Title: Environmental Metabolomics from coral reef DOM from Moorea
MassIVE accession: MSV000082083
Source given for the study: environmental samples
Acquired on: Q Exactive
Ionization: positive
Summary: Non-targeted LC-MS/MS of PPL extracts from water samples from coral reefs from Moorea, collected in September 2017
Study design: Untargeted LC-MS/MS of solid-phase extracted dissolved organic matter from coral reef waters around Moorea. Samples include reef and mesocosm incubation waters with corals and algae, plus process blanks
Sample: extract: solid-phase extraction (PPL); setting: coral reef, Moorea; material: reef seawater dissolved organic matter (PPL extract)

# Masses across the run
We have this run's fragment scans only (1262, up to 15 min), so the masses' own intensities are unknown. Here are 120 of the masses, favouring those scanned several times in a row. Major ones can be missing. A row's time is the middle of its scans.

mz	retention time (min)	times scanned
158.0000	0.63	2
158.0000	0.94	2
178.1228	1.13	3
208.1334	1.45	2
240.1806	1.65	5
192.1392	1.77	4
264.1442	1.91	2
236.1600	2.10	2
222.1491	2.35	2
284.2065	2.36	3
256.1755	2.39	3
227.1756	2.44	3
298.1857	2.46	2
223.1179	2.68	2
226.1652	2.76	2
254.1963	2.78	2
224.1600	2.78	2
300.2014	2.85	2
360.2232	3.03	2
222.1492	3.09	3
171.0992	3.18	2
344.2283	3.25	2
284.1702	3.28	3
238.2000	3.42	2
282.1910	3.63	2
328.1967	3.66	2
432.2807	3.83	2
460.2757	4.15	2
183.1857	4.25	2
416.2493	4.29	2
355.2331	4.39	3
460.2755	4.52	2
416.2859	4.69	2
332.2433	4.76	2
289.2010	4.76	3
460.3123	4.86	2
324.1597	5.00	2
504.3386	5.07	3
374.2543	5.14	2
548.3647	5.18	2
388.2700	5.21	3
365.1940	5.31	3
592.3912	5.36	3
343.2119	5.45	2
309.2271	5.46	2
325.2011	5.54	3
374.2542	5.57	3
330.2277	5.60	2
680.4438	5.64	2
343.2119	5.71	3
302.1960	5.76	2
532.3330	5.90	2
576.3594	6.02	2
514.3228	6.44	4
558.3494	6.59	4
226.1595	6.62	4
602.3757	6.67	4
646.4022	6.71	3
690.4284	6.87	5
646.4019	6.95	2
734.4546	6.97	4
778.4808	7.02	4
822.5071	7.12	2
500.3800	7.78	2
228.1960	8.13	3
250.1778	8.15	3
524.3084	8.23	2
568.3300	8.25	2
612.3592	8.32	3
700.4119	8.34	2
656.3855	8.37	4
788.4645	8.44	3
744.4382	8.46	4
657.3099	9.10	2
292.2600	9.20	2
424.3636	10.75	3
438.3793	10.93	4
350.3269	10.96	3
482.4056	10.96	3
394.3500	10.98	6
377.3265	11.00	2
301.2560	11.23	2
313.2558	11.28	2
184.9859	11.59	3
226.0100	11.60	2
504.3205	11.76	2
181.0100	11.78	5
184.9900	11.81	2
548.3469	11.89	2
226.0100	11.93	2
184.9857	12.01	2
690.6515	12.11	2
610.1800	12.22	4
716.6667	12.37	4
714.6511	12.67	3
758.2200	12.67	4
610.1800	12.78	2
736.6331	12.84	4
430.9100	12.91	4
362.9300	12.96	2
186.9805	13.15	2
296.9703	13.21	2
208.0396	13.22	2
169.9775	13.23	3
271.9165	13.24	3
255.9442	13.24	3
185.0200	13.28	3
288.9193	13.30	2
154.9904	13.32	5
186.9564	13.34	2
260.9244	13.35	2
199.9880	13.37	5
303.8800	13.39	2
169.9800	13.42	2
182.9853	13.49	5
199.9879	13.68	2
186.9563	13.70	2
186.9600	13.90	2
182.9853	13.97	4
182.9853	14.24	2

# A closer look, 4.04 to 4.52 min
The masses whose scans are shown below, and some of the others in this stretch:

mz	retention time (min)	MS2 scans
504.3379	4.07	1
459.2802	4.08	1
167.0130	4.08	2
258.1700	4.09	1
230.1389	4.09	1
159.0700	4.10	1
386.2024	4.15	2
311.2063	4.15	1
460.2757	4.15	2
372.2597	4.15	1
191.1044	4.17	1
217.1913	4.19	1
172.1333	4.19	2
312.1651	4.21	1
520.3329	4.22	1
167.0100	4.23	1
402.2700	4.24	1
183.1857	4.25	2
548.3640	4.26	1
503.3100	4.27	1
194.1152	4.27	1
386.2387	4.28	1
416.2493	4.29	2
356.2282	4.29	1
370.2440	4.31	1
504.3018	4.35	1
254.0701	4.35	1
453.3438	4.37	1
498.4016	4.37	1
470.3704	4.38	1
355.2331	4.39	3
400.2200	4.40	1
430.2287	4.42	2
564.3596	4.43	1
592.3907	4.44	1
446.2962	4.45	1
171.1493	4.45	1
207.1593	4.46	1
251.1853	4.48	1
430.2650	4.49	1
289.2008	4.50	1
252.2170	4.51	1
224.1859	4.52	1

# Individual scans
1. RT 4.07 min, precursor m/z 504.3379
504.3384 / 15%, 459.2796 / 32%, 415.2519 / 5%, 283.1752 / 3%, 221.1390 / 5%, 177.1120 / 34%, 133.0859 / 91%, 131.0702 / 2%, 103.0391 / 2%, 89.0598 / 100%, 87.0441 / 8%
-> [M+NH4]+ of C22H46O11; best candidate, uncertain: CCOCCOCCOCCOCCOCCOCCOCCOCCOCCOCCO. Confidence 0.64.
Possible structures for C22H46O11 [M+NH4]+ (probability):
- CCOCCOCCOCCOCCOCCOCCOCCOCCOCCOCCO 0.64
- OCCOCCOCCOCCOCCCCOCCOCCOCCOCCOCCO 0.03
- something else 0.33
Assigned peaks:
- m/z 504.3384 C22H50NO11+ (precursor)
- m/z 459.2796 C20H43O11+ (loss of C2H7N)
- m/z 221.1390 C10H21O5+
- m/z 177.1120 C8H17O4+
- m/z 133.0859 C6H13O3+
- m/z 89.0598 C4H9O2+
- m/z 87.0441 C4H7O2+

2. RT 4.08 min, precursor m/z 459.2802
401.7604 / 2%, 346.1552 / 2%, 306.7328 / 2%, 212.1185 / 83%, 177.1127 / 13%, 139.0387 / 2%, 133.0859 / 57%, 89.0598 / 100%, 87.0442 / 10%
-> [M+H]+ of C20H42O11, probably decaethylene glycol, OCCOCCOCCOCCOCCOCCOCCOCCOCCOCCO. Confidence 0.74.
Possible structures for C20H42O11 [M+H]+ (probability):
- decaethylene glycol, OCCOCCOCCOCCOCCOCCOCCOCCOCCOCCO 0.74
- something else 0.26
Assigned peaks:
- m/z 177.1127 C8H17O4+ from *CCOCCOCCOCCO
- m/z 133.0859 C6H13O3+ from *CCOCCOCCO
- m/z 89.0598 C4H9O2+ from *CCOCCO
- m/z 87.0442 C4H7O2+

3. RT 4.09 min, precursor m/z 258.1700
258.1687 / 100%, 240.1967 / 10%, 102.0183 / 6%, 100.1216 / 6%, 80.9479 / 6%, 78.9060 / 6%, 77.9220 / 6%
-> Best ion formula, uncertain: C13H24NO4+. A better scan would help confirm this.

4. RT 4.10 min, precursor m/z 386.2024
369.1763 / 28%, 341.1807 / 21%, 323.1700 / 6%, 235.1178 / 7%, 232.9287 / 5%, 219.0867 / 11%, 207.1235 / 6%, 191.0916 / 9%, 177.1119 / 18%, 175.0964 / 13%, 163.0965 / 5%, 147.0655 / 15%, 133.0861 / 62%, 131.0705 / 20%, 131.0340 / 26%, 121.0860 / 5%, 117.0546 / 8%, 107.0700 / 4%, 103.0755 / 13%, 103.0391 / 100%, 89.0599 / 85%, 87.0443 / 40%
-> Likely formula C15H28O10 ([M+NH4]+, ion C15H32NO10+). Confidence 0.91.
Assigned peaks:
- m/z 369.1763 C15H29O10+ (loss of NH3)
- m/z 341.1807 C14H29O9+ (loss of CH3NO)
- m/z 323.1700 C14H27O8+ (loss of CH5NO2)
- m/z 235.1178 C10H19O6+ (loss of C5H13NO4)
- m/z 207.1235 C9H19O5+ (loss of C6H13NO5)
- m/z 191.0916 C8H15O5+ (loss of C7H17NO5)
- m/z 177.1119 C8H17O4+
- m/z 175.0964 C8H15O4+
- m/z 163.0965 C7H15O4+
- m/z 147.0655 C6H11O4+
- m/z 133.0861 C6H13O3+
- m/z 131.0705 C6H11O3+
- m/z 131.0340 C5H7O4+
- m/z 121.0860 C5H13O3+
- m/z 117.0546 C5H9O3+
- m/z 107.0700 C4H11O3+
- m/z 103.0755 C5H11O2+
- m/z 103.0391 C4H7O3+
- m/z 89.0599 C4H9O2+
- m/z 87.0443 C4H7O2+

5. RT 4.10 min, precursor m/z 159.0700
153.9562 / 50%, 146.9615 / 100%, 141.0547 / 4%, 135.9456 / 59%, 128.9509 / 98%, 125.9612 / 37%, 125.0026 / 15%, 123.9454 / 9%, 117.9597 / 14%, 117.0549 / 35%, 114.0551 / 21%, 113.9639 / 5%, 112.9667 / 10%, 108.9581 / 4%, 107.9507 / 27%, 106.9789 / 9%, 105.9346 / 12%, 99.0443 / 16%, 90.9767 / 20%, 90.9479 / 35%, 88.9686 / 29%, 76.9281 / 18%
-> Likely inorganic or metal-containing ion. Confidence 0.80.

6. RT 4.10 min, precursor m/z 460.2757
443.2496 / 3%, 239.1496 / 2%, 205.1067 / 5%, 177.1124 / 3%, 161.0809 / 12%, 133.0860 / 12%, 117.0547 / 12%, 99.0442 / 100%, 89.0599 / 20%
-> Likely formula C19H38O11 ([M+NH4]+, ion C19H42NO11+). Confidence 0.89.
Assigned peaks:
- m/z 205.1067 C9H17O5+
- m/z 161.0809 C7H13O4+
- m/z 133.0860 C6H13O3+
- m/z 117.0547 C5H9O3+
- m/z 99.0442 C5H7O2+
- m/z 89.0599 C4H9O2+

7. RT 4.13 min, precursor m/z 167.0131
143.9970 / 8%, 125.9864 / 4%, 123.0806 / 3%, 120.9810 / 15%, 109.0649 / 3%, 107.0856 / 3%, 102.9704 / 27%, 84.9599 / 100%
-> Likely inorganic or metal-containing ion. Confidence 0.80.

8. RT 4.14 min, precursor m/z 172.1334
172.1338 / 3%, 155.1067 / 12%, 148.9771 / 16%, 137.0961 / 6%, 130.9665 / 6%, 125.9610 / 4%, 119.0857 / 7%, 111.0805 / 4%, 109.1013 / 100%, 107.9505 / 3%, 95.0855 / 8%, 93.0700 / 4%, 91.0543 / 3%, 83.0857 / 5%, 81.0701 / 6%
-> Likely formula C9H14O2 ([M+NH4]+, ion C9H18NO2+). Confidence 0.82.
Assigned peaks:
- m/z 172.1338 C9H18NO2+ (precursor)
- m/z 155.1067 C9H15O2+ (loss of NH3)
- m/z 137.0961 C9H13O+ (loss of H2O + NH3)
- m/z 119.0857 C9H11+ (loss of 2 H2O + NH3)
- m/z 109.1013 C8H13+ (loss of CH5NO2)
- m/z 95.0855 C7H11+ (loss of C2H7NO2)
- m/z 93.0700 C7H9+
- m/z 83.0857 C6H11+ (loss of C3H7NO2)
- m/z 81.0701 C6H9+ (loss of C3H9NO2)

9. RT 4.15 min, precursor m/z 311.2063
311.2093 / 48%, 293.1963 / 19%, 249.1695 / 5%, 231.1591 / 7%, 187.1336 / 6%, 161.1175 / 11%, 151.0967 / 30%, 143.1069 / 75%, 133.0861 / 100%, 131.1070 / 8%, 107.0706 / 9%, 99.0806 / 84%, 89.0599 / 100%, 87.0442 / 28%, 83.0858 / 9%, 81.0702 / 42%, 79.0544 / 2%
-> Likely formula C14H30O7 ([M+H]+, ion C14H31O7+). Confidence 0.97.
Assigned peaks:
- m/z 311.2093 C14H31O7+ (precursor)
- m/z 293.1963 C14H29O6+ (loss of H2O)
- m/z 249.1695 C12H25O5+ (loss of C2H6O2)
- m/z 231.1591 C12H23O4+
- m/z 161.1175 C8H17O3+ (loss of C6H14O4)
- m/z 151.0967 C6H15O4+ (loss of C8H16O3)
- m/z 143.1069 C8H15O2+
- m/z 133.0861 C6H13O3+ (loss of C8H18O4)
- m/z 131.1070 C7H15O2+ (loss of C7H16O5)
- m/z 107.0706 C4H11O3+
- m/z 99.0806 C6H11O+
- m/z 89.0599 C4H9O2+
- m/z 87.0442 C4H7O2+
- m/z 83.0858 C6H11+
- m/z 81.0702 C6H9+

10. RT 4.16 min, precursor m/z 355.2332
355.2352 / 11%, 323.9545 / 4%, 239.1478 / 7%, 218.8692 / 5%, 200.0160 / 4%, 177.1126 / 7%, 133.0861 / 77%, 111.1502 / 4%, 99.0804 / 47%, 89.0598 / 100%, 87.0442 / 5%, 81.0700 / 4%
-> Likely formula C16H34O8 ([M+H]+, ion C16H35O8+). Confidence 0.94.
Possible structures for C16H34O8 [M+H]+ (probability):
- CCC(CO)(COCCOCCO)COCCOCCOCCO (in silico) 0.15
- something else 0.85
Assigned peaks:
- m/z 355.2352 C16H35O8+ (precursor)
- m/z 177.1126 C8H17O4+ (loss of C8H18O4)
- m/z 133.0861 C6H13O3+
- m/z 99.0804 C6H11O+
- m/z 89.0598 C4H9O2+
- m/z 87.0442 C4H7O2+

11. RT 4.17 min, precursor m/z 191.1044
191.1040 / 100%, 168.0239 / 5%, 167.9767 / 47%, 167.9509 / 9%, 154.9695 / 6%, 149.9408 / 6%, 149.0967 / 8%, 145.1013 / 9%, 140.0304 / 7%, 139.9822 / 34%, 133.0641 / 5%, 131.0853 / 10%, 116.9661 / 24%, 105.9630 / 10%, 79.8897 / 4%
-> Likely inorganic or metal-containing ion. Confidence 0.80.

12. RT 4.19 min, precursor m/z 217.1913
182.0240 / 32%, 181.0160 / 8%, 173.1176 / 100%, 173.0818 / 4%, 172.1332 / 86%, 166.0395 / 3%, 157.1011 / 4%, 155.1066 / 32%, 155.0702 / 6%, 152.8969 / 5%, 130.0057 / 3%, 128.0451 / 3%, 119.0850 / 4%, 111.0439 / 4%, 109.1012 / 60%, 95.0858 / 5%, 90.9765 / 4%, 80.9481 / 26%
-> Possibly a dimer of the ion at 109.1012. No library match. No formula scored well. Losses from the precursor: C2H7N to 172.1332. Small ions: 172.1332 C9H18NO2+, 109.1012 C8H13+.

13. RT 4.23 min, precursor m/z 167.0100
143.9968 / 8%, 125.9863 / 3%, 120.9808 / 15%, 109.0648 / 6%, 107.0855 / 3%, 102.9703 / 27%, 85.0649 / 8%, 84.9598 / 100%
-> Probably not a sample metabolite as such: calcium adduct ion, CaC3H8N2O2Na+. Confidence 0.86.

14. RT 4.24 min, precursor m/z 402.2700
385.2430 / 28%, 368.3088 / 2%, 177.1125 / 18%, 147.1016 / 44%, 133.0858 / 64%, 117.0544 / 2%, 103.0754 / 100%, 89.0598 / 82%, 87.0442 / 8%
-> [M+NH4]+ of C17H36O9, probably COCCOCCOCCOCCOCCOCCOCCOCCO. Confidence 0.77. Likely class: Organooxygen compounds.
Possible structures for C17H36O9 [M+NH4]+ (probability):
- COCCOCCOCCOCCOCCOCCOCCOCCO 0.77
- something else 0.23
Assigned peaks:
- m/z 385.2430 C17H37O9+ (loss of NH3)
- m/z 177.1125 C8H17O4+
- m/z 147.1016 C7H15O3+ from *CCOCCOCCOC
- m/z 133.0858 C6H13O3+
- m/z 103.0754 C5H11O2+ from *CCOCCOC
- m/z 89.0598 C4H9O2+
- m/z 87.0442 C4H7O2+

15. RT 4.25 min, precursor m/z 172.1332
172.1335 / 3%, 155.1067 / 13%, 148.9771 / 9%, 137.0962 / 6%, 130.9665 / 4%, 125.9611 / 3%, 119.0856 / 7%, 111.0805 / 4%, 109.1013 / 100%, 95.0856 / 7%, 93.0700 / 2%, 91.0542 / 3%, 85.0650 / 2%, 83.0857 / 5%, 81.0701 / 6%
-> Ion formula C9H18NO2+; adduct and structure open. Confidence 1.00.
Assigned peaks:
- m/z 172.1335 C9H18NO2+ (precursor)
- m/z 155.1067 C9H15O2+ (loss of NH3)
- m/z 137.0962 C9H13O+ (loss of H2O + NH3)
- m/z 119.0856 C9H11+ (loss of 2 H2O + NH3)
- m/z 111.0805 C7H11O+ (loss of C2H7NO)
- m/z 109.1013 C8H13+ (loss of CH5NO2)
- m/z 95.0856 C7H11+ (loss of C2H7NO2)
- m/z 83.0857 C6H11+ (loss of C3H7NO2)
- m/z 81.0701 C6H9+ (loss of C3H9NO2)

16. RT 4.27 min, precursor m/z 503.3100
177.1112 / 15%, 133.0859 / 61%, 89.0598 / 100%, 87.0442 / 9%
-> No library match. No formula scored well. Small ions: 133.0859 C6H13O3+, 89.0598 C4H9O2+, 87.0442 C4H7O2+. Possible markers: 133.0859 (polyethylene glycol unit), 89.0598 (polyethylene glycol unit).

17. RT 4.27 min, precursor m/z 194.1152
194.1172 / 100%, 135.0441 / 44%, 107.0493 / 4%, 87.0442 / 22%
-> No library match. No formula scored well. Small ions: 87.0442 C4H7O2+.

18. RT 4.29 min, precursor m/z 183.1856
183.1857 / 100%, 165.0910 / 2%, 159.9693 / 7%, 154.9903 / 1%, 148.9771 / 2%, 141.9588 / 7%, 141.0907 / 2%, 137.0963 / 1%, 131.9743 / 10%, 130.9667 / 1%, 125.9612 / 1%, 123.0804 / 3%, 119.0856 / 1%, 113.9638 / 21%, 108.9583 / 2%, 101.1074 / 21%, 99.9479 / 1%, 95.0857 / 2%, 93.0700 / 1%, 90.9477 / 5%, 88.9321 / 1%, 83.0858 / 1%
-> Best ion formula, uncertain: C11H23N2+. A better scan would help confirm this.

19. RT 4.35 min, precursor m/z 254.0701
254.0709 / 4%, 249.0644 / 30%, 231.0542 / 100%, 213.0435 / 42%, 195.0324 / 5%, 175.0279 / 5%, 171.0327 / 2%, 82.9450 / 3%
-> Likely metal adduct ion. Confidence 0.73.

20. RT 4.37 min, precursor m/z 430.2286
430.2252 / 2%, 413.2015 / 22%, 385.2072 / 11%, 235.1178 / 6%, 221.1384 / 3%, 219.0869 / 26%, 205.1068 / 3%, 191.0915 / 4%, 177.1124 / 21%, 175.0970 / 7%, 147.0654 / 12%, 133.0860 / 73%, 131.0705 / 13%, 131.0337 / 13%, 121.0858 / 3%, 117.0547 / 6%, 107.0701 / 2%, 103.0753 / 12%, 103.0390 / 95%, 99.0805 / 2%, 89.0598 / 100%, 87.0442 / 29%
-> Likely formula C17H32O11 ([M+NH4]+, ion C17H36NO11+). Confidence 0.98. Likely class: Carboxylic acids and derivatives.
Assigned peaks:
- m/z 430.2252 C17H36NO11+ (precursor)
- m/z 413.2015 C17H33O11+ (loss of NH3)
- m/z 385.2072 C16H33O10+ (loss of CH3NO)
- m/z 235.1178 C10H19O6+ (loss of C7H17NO5)
- m/z 219.0869 C9H15O6+
- m/z 177.1124 C8H17O4+
- m/z 175.0970 C8H15O4+
- m/z 147.0654 C6H11O4+
- m/z 133.0860 C6H13O3+
- m/z 131.0705 C6H11O3+
- m/z 131.0337 C5H7O4+
- m/z 117.0547 C5H9O3+
- m/z 103.0753 C5H11O2+
- m/z 103.0390 C4H7O3+
- m/z 89.0598 C4H9O2+
- m/z 87.0442 C4H7O2+

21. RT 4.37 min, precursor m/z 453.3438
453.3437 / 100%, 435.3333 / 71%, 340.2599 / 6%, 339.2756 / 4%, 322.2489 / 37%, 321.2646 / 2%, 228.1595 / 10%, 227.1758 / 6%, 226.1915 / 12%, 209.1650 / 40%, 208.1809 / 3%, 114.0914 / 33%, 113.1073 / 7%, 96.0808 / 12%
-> Ion formula C24H45N4O4+; adduct and structure open. Confidence 0.99. Likely class: Lactams.
Assigned peaks:
- m/z 453.3437 C24H45N4O4+ (precursor)
- m/z 435.3333 C24H43N4O3+ (loss of H2O)
- m/z 340.2599 C18H34N3O3+ (loss of C6H11NO)
- m/z 339.2756 C18H35N4O2+ (loss of C6H10O2)
- m/z 322.2489 C18H32N3O2+ (loss of C6H13NO2)
- m/z 228.1595 C12H22NO3+
- m/z 227.1758 C12H23N2O2+
- m/z 226.1915 C12H24N3O+
- m/z 209.1650 C12H21N2O+
- m/z 114.0914 C6H12NO+
- m/z 113.1073 C6H13N2+
- m/z 96.0808 C6H10N+

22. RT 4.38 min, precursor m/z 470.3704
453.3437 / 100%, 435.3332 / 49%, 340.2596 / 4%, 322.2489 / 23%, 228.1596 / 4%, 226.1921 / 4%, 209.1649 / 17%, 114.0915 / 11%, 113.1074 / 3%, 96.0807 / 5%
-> [M+NH4]+ of C24H44N4O4; best candidate, uncertain: O=C1CCCCCNC(=O)CCCCCNC(=O)CCCCCNC(=O)CCCCCN1. Confidence 0.63. Likely class: Lactams.
Possible structures for C24H44N4O4 [M+NH4]+ (probability):
- O=C1CCCCCNC(=O)CCCCCNC(=O)CCCCCNC(=O)CCCCCN1 0.63
- something else 0.37
Assigned peaks:
- m/z 453.3437 C24H45N4O4+ (loss of NH3)
- m/z 435.3332 C24H43N4O3+ (loss of H2O + NH3)
- m/z 322.2489 C18H32N3O2+ (loss of C6H16N2O2)
- m/z 228.1596 C12H22NO3+
- m/z 209.1649 C12H21N2O+
- m/z 114.0915 C6H12NO+
- m/z 96.0807 C6H10N+

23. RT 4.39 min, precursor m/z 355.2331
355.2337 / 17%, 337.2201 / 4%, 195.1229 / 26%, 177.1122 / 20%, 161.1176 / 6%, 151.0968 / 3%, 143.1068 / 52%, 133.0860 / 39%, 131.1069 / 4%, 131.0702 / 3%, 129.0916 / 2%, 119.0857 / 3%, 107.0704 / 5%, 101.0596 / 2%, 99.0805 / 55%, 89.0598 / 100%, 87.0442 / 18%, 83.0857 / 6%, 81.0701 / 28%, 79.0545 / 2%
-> Likely formula C16H34O8 ([M+H]+, ion C16H35O8+). Confidence 0.97. Likely class: Organooxygen compounds.
Possible structures for C16H34O8 [M+H]+ (probability):
- CCC(CO)(COCCOCCO)COCCOCCOCCO (in silico) 0.15
- something else 0.85
Assigned peaks:
- m/z 355.2337 C16H35O8+ (precursor)
- m/z 195.1229 C8H19O5+ (loss of C8H16O3)
- m/z 177.1122 C8H17O4+ (loss of C8H18O4)
- m/z 161.1176 C8H17O3+ (loss of C8H18O5)
- m/z 143.1068 C8H15O2+
- m/z 133.0860 C6H13O3+
- m/z 131.1069 C7H15O2+
- m/z 107.0704 C4H11O3+
- m/z 99.0805 C6H11O+
- m/z 89.0598 C4H9O2+
- m/z 87.0442 C4H7O2+
- m/z 83.0857 C6H11+
- m/z 81.0701 C6H9+

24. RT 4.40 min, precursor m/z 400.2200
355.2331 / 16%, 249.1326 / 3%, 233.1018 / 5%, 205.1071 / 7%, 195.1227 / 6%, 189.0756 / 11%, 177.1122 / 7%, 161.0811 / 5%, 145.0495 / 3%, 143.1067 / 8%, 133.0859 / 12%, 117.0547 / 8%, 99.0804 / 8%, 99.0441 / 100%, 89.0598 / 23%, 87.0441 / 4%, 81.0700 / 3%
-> Likely formula C16H30O10 ([M+NH4]+, ion C16H34NO10+). Confidence 0.90.
Possible structures for C16H30O10 [M+NH4]+ (probability):
- O=C(O)CCOCCOCCOCCOCCOCCOCCC(=O)O 0.14
- something else 0.86
Assigned peaks:
- m/z 205.1071 C9H17O5+ (loss of C7H17NO5)
- m/z 195.1227 C8H19O5+
- m/z 189.0756 C8H13O5+
- m/z 177.1122 C8H17O4+
- m/z 161.0811 C7H13O4+
- m/z 143.1067 C8H15O2+
- m/z 133.0859 C6H13O3+
- m/z 117.0547 C5H9O3+
- m/z 99.0804 C6H11O+
- m/z 99.0441 C5H7O2+
- m/z 89.0598 C4H9O2+

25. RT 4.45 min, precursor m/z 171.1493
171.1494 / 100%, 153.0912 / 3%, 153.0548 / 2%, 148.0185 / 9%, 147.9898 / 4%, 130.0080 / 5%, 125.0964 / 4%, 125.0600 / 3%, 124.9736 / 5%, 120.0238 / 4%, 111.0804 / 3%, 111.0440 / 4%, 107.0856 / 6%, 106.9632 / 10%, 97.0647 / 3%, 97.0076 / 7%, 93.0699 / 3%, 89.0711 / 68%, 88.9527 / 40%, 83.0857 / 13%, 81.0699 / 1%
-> Likely formula C9H18N2O ([M+H]+, ion C9H19N2O+). Confidence 0.95.
Assigned peaks:
- m/z 171.1494 C9H19N2O+ (precursor)
- m/z 125.0964 C8H13O+ (loss of CH6N2)
- m/z 111.0804 C7H11O+ (loss of C2H8N2)
- m/z 107.0856 C8H11+
- m/z 93.0699 C7H9+
- m/z 89.0711 C3H9N2O+ (loss of C6H10)
- m/z 83.0857 C6H11+ (loss of C3H8N2O)

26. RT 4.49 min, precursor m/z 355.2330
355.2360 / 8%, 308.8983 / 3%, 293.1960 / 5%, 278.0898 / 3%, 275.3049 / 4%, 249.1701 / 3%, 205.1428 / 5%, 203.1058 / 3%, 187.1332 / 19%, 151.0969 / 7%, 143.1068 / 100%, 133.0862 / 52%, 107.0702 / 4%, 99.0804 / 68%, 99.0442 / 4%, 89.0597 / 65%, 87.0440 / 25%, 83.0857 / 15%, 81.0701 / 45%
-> Likely formula C16H34O8 ([M+H]+, ion C16H35O8+). Confidence 0.98. Likely class: Organooxygen compounds.
Possible structures for C16H34O8 [M+H]+ (probability):
- CCC(CO)(COCCOCCO)COCCOCCOCCO (in silico) 0.15
- something else 0.85
Assigned peaks:
- m/z 355.2360 C16H35O8+ (precursor)
- m/z 293.1960 C14H29O6+ (loss of C2H6O2)
- m/z 205.1428 C10H21O4+ (loss of C6H14O4)
- m/z 187.1332 C10H19O3+
- m/z 151.0969 C6H15O4+
- m/z 143.1068 C8H15O2+
- m/z 133.0862 C6H13O3+
- m/z 107.0702 C4H11O3+
- m/z 99.0804 C6H11O+
- m/z 89.0597 C4H9O2+
- m/z 87.0440 C4H7O2+
- m/z 83.0857 C6H11+
- m/z 81.0701 C6H9+

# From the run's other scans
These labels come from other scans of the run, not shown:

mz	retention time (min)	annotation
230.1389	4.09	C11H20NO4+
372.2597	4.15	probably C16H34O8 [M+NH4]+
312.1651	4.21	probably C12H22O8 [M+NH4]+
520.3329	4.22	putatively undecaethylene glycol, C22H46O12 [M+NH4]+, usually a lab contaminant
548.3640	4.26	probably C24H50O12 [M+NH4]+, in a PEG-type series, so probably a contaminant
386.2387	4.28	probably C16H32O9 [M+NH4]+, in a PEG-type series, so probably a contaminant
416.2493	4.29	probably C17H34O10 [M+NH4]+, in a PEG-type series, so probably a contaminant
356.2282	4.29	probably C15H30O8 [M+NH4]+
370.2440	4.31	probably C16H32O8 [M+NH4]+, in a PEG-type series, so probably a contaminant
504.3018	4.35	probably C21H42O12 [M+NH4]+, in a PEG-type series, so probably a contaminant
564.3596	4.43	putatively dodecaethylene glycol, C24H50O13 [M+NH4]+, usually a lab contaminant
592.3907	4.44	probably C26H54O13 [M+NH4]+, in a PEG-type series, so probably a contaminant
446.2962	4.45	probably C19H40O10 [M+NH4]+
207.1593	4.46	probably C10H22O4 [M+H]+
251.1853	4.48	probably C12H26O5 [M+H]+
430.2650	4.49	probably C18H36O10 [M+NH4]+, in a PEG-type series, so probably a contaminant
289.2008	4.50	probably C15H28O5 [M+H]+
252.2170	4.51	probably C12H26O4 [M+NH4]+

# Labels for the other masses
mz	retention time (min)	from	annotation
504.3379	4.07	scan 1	tentatively CCOCCOCCOCCOCCOCCOCCOCCOCCOCCOCCO, C22H46O11 [M+NH4]+, usually a lab contaminant
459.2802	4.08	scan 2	likely decaethylene glycol, C20H42O11 [M+H]+, usually a lab contaminant
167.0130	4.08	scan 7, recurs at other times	probably an inorganic or metal-containing ion (perhaps background, or a peak's tail)
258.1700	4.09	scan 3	tentatively C13H24NO4+
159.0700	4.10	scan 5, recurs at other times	probably an inorganic or metal-containing ion (perhaps background, or a peak's tail)
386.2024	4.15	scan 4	probably C15H28O10 [M+NH4]+
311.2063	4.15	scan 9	probably C14H30O7 [M+H]+, in a PEG-type series, so probably a contaminant
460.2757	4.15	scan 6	probably C19H38O11 [M+NH4]+, in a PEG-type series, so probably a contaminant
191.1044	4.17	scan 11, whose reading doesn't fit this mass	not assigned
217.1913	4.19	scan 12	not assigned
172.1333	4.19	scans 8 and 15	probably C9H14O2 [M+NH4]+
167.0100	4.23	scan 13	probably a calcium adduct ion
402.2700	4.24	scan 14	likely COCCOCCOCCOCCOCCOCCOCCOCCO, C17H36O9 [M+NH4]+, usually a lab contaminant
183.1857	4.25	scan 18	tentatively C11H23N2+
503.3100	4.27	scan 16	not assigned
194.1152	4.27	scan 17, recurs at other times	not assigned (perhaps background, or a peak's tail)
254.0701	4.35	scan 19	probably a metal adduct ion
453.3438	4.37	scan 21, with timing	probably [M+H]+ of the molecule that gives 470.3704 (tentatively O=C1CCCCCNC(=O)CCCCCNC(=O)CCCCCNC(=O)CCCCCN1), usually a lab contaminant
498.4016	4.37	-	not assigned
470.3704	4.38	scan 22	tentatively O=C1CCCCCNC(=O)CCCCCNC(=O)CCCCCNC(=O)CCCCCN1, C24H44N4O4 [M+NH4]+, usually a lab contaminant
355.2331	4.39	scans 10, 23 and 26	probably C16H34O8 [M+H]+, in a PEG-type series, so probably a contaminant
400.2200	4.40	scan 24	probably C16H30O10 [M+NH4]+
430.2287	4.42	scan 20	probably C17H32O11 [M+NH4]+
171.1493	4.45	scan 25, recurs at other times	probably C9H18N2O [M+H]+ (perhaps background, or a peak's tail)
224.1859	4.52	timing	probably [M+NH4]+ of the molecule that gives 207.1593 (C10H22O4)

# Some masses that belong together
- At 4.38 min, 2 masses probably come from one molecule, tentatively O=C1CCCCCNC(=O)CCCCCNC(=O)CCCCCNC(=O)CCCCCN1 (C24H44N4O4), usually a lab contaminant: 470.3704 [M+NH4]+ and 453.3438 [M+H]+.
- At 4.46 min, 2 masses probably come from one molecule, C10H22O4: 207.1593 [M+H]+ and 224.1859 [M+NH4]+.